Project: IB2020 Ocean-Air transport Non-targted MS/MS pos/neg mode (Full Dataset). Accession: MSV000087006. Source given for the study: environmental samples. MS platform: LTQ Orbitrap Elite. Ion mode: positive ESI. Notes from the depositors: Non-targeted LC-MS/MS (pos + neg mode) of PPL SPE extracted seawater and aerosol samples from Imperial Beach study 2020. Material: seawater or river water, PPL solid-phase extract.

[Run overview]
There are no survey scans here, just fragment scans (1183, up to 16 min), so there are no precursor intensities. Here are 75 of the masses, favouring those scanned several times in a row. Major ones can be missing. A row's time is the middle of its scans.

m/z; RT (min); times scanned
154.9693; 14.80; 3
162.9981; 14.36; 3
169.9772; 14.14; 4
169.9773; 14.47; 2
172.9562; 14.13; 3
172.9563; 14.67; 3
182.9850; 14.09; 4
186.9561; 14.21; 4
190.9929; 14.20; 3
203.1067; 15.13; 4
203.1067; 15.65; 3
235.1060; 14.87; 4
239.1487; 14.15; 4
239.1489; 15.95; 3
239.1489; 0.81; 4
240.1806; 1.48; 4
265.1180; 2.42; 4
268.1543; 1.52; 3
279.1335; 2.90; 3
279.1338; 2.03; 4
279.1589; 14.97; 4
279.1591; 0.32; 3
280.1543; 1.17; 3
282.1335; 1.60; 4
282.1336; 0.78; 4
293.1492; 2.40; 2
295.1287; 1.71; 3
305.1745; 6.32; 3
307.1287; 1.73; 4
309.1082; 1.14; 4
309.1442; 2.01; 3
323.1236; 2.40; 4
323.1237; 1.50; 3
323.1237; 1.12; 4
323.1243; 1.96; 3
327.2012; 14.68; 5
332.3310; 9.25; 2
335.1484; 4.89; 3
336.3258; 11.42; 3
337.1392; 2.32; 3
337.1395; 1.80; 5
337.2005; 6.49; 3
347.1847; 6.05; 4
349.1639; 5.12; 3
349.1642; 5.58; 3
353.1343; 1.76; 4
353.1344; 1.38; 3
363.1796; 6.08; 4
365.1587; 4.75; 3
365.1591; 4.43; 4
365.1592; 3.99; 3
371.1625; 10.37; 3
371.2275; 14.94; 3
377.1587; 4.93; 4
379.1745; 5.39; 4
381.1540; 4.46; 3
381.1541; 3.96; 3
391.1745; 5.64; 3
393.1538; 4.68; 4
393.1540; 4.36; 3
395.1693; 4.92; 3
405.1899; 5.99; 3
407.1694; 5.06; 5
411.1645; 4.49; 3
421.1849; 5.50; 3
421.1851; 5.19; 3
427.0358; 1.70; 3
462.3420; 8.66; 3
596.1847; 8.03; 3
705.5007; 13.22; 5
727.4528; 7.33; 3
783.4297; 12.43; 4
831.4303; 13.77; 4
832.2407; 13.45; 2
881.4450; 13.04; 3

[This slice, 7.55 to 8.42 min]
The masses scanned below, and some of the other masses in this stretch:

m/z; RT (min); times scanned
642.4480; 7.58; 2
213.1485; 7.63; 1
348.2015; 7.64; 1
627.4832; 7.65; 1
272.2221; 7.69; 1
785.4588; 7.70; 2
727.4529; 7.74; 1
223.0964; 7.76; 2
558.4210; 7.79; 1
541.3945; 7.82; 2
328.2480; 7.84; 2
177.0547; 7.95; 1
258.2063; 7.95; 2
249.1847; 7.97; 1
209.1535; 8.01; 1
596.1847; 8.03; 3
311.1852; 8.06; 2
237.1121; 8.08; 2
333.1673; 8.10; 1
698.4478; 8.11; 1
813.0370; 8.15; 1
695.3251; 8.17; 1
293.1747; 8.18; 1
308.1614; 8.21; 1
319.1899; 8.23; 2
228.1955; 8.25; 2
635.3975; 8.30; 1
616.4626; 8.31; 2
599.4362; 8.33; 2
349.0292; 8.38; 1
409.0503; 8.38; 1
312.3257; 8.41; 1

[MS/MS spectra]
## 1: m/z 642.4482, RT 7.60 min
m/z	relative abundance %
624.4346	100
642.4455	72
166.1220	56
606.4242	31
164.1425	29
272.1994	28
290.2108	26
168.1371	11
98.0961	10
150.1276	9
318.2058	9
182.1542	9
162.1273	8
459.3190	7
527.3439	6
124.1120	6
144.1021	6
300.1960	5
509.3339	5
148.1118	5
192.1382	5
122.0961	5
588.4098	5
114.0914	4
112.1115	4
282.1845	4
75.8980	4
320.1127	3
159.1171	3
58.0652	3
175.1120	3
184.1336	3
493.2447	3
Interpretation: Tentative composition C37H60N3O6+.
Annotated peaks: m/z 98.0961 C6H12N+; m/z 112.1115 C7H14N+; m/z 114.0914 C6H12NO+; m/z 122.0961 C8H12N+; m/z 124.1120 C8H14N+; m/z 144.1021 C7H14NO2+; m/z 148.1118 C10H14N+; m/z 150.1276 C10H16N+; m/z 162.1273 C11H16N+; m/z 164.1425 C11H18N+; m/z 166.1220 C10H16NO+; m/z 168.1371 C10H18NO+; m/z 192.1382 C12H18NO+; m/z 272.1994 C18H26NO+; m/z 290.2108 C18H28NO2+; m/z 318.2058 C19H28NO3+; m/z 459.3190 C27H43N2O4+; m/z 509.3339 C31H45N2O4+; m/z 527.3439 C31H47N2O5+; m/z 606.4242 C37H56N3O4+ (loss of 2 H2O); m/z 624.4346 C37H58N3O5+ (loss of H2O); m/z 642.4455 precursor

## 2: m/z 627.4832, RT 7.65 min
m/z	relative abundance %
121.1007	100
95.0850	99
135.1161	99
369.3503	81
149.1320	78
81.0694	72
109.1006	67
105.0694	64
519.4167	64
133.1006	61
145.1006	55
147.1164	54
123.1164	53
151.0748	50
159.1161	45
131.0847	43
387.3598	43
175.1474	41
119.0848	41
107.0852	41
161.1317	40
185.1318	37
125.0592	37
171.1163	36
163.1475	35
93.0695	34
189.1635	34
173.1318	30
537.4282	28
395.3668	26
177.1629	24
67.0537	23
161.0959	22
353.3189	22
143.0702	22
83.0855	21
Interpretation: Likely formula C36H66O8 ([M+H]+, ion C36H67O8+).
Annotated peaks: m/z 67.0537 C5H7+; m/z 81.0694 C6H9+; m/z 83.0855 C6H11+; m/z 93.0695 C7H9+; m/z 95.0850 C7H11+; m/z 105.0694 C8H9+; m/z 107.0852 C8H11+; m/z 109.1006 C8H13+; m/z 119.0848 C9H11+; m/z 121.1007 C9H13+; m/z 123.1164 C9H15+; m/z 125.0592 C7H9O2+; m/z 131.0847 C10H11+; m/z 133.1006 C10H13+; m/z 135.1161 C10H15+; m/z 143.0702 C7H11O3+; m/z 145.1006 C11H13+; m/z 147.1164 C11H15+; m/z 149.1320 C11H17+; m/z 151.0748 C9H11O2+; m/z 159.1161 C12H15+; m/z 161.0959 C11H13O+; m/z 161.1317 C12H17+; m/z 163.1475 C12H19+; m/z 171.1163 C13H15+; m/z 173.1318 C13H17+; m/z 175.1474 C13H19+; m/z 177.1629 C13H21+; m/z 185.1318 C14H17+; m/z 189.1635 C14H21+; m/z 387.3598 C27H47O+; m/z 537.4282 C36H57O3+

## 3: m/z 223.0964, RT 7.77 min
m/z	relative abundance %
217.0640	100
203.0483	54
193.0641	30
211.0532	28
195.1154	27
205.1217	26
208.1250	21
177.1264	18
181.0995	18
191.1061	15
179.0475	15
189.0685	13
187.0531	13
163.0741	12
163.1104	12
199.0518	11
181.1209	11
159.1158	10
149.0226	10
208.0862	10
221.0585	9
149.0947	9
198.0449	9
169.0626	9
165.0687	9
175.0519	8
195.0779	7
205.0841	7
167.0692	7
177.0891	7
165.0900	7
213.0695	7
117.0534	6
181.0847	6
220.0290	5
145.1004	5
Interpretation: Composition C12H15O4+; not identified further. This scan alone may not settle the call.

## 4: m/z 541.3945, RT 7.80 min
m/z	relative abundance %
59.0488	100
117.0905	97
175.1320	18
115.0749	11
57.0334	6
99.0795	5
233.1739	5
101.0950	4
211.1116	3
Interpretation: Level 2: PPG (9) | C27H56O10 | [M+H]+ | CC(O)COC(C)COC(C)COC(C)COC(C)COC(C)COC(C)COC(C)COC(C)CO No standard was run, so an isomer is possible. Class: Organic oxygen compounds > Organooxygen compounds.
Annotated peaks: m/z 57.0334 C3H5O+; m/z 59.0488 C3H7O+; m/z 99.0795 C6H11O+; m/z 101.0950 C6H13O+; m/z 115.0749 C6H11O2+; m/z 117.0905 C6H13O2+; m/z 175.1320 C9H19O3+; m/z 233.1739 C12H25O4+

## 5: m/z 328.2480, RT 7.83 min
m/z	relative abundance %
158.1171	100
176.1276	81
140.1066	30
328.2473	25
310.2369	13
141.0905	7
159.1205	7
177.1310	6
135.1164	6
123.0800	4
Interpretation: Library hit: CC(C)CC1NC(=O)CCCCCCCC(C)OC(=O)CC1O; C18H33NO4; [M+H]+.
Annotated peaks: m/z 123.0800 C8H11O+; m/z 135.1164 C10H15+; m/z 140.1066 C8H14NO+; m/z 158.1171 C8H16NO2+; m/z 176.1276 C8H18NO3+; m/z 310.2369 C18H32NO3+ (loss of H2O); m/z 328.2473 precursor

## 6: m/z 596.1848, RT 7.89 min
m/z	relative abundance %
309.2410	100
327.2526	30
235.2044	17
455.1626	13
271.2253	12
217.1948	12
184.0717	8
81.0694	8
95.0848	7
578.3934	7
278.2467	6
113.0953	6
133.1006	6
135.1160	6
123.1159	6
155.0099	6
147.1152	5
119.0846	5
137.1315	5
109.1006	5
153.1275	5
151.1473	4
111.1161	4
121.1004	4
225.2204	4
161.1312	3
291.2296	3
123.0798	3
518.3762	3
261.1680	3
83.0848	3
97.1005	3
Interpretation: Mass differences fit C2H8NO4P to 455.1626. By mass alone: 135.1160 C10H15+, 133.1006 C10H13+, 123.1159 C9H15+, 113.0953 C7H13O+, 95.0848 C7H11+, 81.0694 C6H9+.

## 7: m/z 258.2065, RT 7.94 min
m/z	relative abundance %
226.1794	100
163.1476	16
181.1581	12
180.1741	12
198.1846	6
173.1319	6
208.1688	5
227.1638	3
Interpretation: Likely formula C14H27NO3 ([M+H]+, ion C14H28NO3+). Likely class: Fatty Acyls.
Annotated peaks: m/z 163.1476 C12H19+; m/z 173.1319 C13H17+; m/z 180.1741 C12H22N+ (loss of C2H6O3); m/z 181.1581 C12H21O+ (loss of C2H7NO2); m/z 198.1846 C12H24NO+ (loss of C2H4O2); m/z 208.1688 C13H22NO+; m/z 226.1794 C13H24NO2+ (loss of CH4O)
Structure candidates for C14H27NO3 [M+H]+, most likely first: 9% COC(=O)CCCCCCCCCCCC(N)=O (in silico); 3% 14-amino-14-oxotetradecanoic acid, NC(=O)CCCCCCCCCCCCC(=O)O (in silico); 88% none of these

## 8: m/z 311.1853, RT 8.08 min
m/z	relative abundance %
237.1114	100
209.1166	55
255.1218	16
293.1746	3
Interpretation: Likely formula C17H26O5 ([M+H]+, ion C17H27O5+).
Annotated peaks: m/z 209.1166 C12H17O3+; m/z 237.1114 C13H17O4+ (loss of C4H10O); m/z 255.1218 C13H19O5+ (loss of C4H8)

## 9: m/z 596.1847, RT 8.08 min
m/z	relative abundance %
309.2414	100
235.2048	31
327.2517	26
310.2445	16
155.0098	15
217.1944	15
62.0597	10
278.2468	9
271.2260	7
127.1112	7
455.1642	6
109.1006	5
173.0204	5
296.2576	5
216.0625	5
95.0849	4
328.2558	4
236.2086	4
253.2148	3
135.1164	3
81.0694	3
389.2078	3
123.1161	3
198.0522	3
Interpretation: By mass alone: 127.1112 C8H15O+, 109.1006 C8H13+, 62.0597 C2H8NO+.

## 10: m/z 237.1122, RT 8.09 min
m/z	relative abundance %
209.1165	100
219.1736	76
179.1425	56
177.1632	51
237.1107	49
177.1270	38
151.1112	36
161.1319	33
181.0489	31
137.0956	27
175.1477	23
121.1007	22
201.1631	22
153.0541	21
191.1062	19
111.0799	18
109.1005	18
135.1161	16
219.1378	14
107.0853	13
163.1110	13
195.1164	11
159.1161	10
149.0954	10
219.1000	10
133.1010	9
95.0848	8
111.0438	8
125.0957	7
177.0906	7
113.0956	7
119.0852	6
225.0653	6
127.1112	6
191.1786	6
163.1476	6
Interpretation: Composition C13H17O4+; not identified further.
Annotated peaks: m/z 95.0848 C7H11+; m/z 107.0853 C8H11+; m/z 109.1005 C8H13+; m/z 111.0438 C6H7O2+; m/z 111.0799 C7H11O+; m/z 113.0956 C7H13O+; m/z 119.0852 C9H11+; m/z 121.1007 C9H13+; m/z 125.0957 C8H13O+; m/z 133.1010 C10H13+; m/z 135.1161 C10H15+; m/z 137.0956 C9H13O+; m/z 149.0954 C10H13O+ (loss of C3H4O3); m/z 151.1112 C10H15O+ (loss of C3H2O3); m/z 153.0541 C8H9O3+ (loss of C5H8O); m/z 159.1161 C12H15+ (loss of CH2O4); m/z 163.1110 C11H15O+ (loss of C2H2O3); m/z 177.0906 C11H13O2+ (loss of C2H4O2); m/z 181.0489 C9H9O4+ (loss of C4H8); m/z 191.1062 C12H15O2+ (loss of CH2O2); m/z 209.1165 C12H17O3+ (loss of CO); m/z 219.1000 C13H15O3+ (loss of H2O); m/z 237.1107 precursor

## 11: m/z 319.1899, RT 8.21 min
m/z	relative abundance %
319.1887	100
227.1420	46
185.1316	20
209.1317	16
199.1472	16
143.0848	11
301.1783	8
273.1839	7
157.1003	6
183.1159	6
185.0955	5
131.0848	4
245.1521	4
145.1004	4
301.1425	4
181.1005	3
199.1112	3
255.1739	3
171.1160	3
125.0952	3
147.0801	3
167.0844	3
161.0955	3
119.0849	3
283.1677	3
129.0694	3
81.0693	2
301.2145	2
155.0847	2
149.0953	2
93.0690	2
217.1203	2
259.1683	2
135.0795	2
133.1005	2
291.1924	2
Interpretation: Composition C19H27O4+; not identified further.
Annotated peaks: m/z 81.0693 C6H9+; m/z 93.0690 C7H9+; m/z 119.0849 C9H11+; m/z 125.0952 C8H13O+; m/z 129.0694 C10H9+; m/z 131.0848 C10H11+; m/z 135.0795 C9H11O+; m/z 143.0848 C11H11+; m/z 145.1004 C11H13+; m/z 147.0801 C10H11O+; m/z 149.0953 C10H13O+; m/z 155.0847 C12H11+; m/z 157.1003 C12H13+; m/z 161.0955 C11H13O+; m/z 167.0844 C13H11+; m/z 171.1160 C13H15+; m/z 183.1159 C14H15+; m/z 185.0955 C13H13O+; m/z 185.1316 C14H17+; m/z 199.1112 C14H15O+; m/z 199.1472 C15H19+; m/z 209.1317 C16H17+; m/z 227.1420 C16H19O+ (loss of C3H8O3); m/z 245.1521 C16H21O2+ (loss of C3H6O2); m/z 255.1739 C18H23O+ (loss of CH2O2 + H2O); m/z 259.1683 C17H23O2+ (loss of C2H4O2); m/z 273.1839 C18H25O2+ (loss of CH2O2); m/z 283.1677 C19H23O2+ (loss of 2 H2O); m/z 301.1783 C19H25O3+ (loss of H2O); m/z 319.1887 precursor

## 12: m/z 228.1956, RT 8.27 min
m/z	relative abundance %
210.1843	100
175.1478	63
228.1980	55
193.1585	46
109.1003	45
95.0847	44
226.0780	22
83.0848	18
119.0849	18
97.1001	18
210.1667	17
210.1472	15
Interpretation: Likely formula C13H25NO2 ([M+H]+, ion C13H26NO2+).
Annotated peaks: m/z 83.0848 C6H11+; m/z 95.0847 C7H11+; m/z 97.1001 C7H13+; m/z 109.1003 C8H13+; m/z 119.0849 C9H11+; m/z 175.1478 C13H19+ (loss of 2 H2O + NH3); m/z 193.1585 C13H21O+ (loss of H2O + NH3); m/z 210.1843 C13H24NO+ (loss of H2O)
Structure candidates for C13H25NO2 [M+H]+, most likely first: 44% 13-aminotridec-8-enoic acid, NCCCCC=CCCCCCCC(=O)O; 56% none of these

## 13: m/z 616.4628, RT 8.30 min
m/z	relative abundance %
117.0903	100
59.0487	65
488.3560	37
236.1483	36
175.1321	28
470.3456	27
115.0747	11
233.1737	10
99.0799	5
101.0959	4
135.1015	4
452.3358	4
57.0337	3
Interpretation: Composition C30H66NO11+; not identified further. Likely class: Organooxygen compounds.
Annotated peaks: m/z 59.0487 C3H7O+; m/z 99.0799 C6H11O+; m/z 101.0959 C6H13O+; m/z 115.0747 C6H11O2+; m/z 117.0903 C6H13O2+; m/z 175.1321 C9H19O3+; m/z 233.1737 C12H25O4+; m/z 236.1483 C10H22NO5+

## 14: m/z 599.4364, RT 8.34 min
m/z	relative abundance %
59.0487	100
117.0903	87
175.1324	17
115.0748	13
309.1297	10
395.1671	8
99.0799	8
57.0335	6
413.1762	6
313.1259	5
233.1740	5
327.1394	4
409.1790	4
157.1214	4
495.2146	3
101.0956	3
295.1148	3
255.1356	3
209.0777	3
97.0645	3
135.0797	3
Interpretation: Level 3: C30H62O11 | [M+H]+ | PPG (10) or isomer | CC(O)COC(C)COC(C)COC(C)COC(C)COC(C)COC(C)COC(C)COC(C)COC(C)CO. Belongs to Organooxygen compounds.
Annotated peaks: m/z 57.0335 C3H5O+; m/z 59.0487 C3H7O+; m/z 99.0799 C6H11O+; m/z 101.0956 C6H13O+; m/z 115.0748 C6H11O2+; m/z 117.0903 C6H13O2+; m/z 175.1324 C9H19O3+; m/z 233.1740 C12H25O4+

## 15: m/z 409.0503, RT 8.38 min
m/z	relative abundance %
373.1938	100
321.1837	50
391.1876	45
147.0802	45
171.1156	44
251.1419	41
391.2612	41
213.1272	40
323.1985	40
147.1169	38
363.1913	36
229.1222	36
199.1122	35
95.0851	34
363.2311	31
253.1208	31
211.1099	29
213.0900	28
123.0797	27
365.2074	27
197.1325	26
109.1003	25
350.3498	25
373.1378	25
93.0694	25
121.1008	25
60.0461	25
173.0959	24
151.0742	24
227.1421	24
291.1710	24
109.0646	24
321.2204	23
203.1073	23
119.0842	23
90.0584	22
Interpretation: By mass alone: 171.1156 C13H15+, 123.0797 C8H11O+, 121.1008 C9H13+, 109.1003 C8H13+, 109.0646 C7H9O+, 95.0851 C7H11+, 93.0694 C7H9+.

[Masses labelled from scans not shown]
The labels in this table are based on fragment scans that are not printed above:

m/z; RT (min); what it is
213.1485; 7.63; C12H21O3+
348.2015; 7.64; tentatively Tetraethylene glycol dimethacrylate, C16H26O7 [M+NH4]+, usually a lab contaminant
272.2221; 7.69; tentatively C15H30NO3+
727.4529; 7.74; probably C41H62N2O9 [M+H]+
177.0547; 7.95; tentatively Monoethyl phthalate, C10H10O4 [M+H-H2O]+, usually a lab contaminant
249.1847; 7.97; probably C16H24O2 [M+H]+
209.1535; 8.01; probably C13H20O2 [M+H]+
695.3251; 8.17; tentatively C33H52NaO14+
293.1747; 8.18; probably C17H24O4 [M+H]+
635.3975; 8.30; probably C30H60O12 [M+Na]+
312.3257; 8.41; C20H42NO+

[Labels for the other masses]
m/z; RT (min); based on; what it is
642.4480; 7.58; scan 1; tentatively C37H60N3O6+
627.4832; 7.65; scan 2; probably C36H66O8 [M+H]+
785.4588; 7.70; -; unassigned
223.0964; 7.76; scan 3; probably C12H15O4+
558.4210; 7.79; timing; probably [M+NH4]+ of the molecule that gives 541.3945 (putatively PPG (9)), usually a lab contaminant
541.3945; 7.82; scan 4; putatively PPG (9), C27H56O10 [M+H]+, usually a lab contaminant
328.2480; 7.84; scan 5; putatively CC(C)CC1NC(=O)CCCCCCCC(C)OC(=O)CC1O, C18H33NO4 [M+H]+
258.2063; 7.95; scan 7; probably C14H27NO3 [M+H]+
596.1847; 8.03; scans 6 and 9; unassigned
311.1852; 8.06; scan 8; probably C17H26O5 [M+H]+
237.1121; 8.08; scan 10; C13H17O4+
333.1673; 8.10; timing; probably [M+Na]+ of the molecule that gives 311.1852 (C17H26O5)
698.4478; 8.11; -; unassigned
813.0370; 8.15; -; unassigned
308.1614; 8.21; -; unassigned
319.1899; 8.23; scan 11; C19H27O4+
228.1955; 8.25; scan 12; probably C13H25NO2 [M+H]+
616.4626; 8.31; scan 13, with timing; probably [M+NH4]+ of the molecule that gives 599.4362 (tentatively PPG (10) or an isomer), usually a lab contaminant
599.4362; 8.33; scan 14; tentatively PPG (10) or an isomer, C30H62O11 [M+H]+, usually a lab contaminant
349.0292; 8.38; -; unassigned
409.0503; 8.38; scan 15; unassigned

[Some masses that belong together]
- At 7.82 min, 2 masses probably come from one molecule, putatively PPG (9) (C27H56O10), usually a lab contaminant: 541.3945 [M+H]+ and 558.4210 [M+NH4]+.
- At 8.06 min, 2 masses probably come from one molecule, C17H26O5: 311.1852 [M+H]+ and 333.1673 [M+Na]+.
- At 8.33 min, 2 masses probably come from one molecule, tentatively PPG (10) or an isomer (C30H62O11), usually a lab contaminant: 599.4362 [M+H]+ and 616.4626 [M+NH4]+.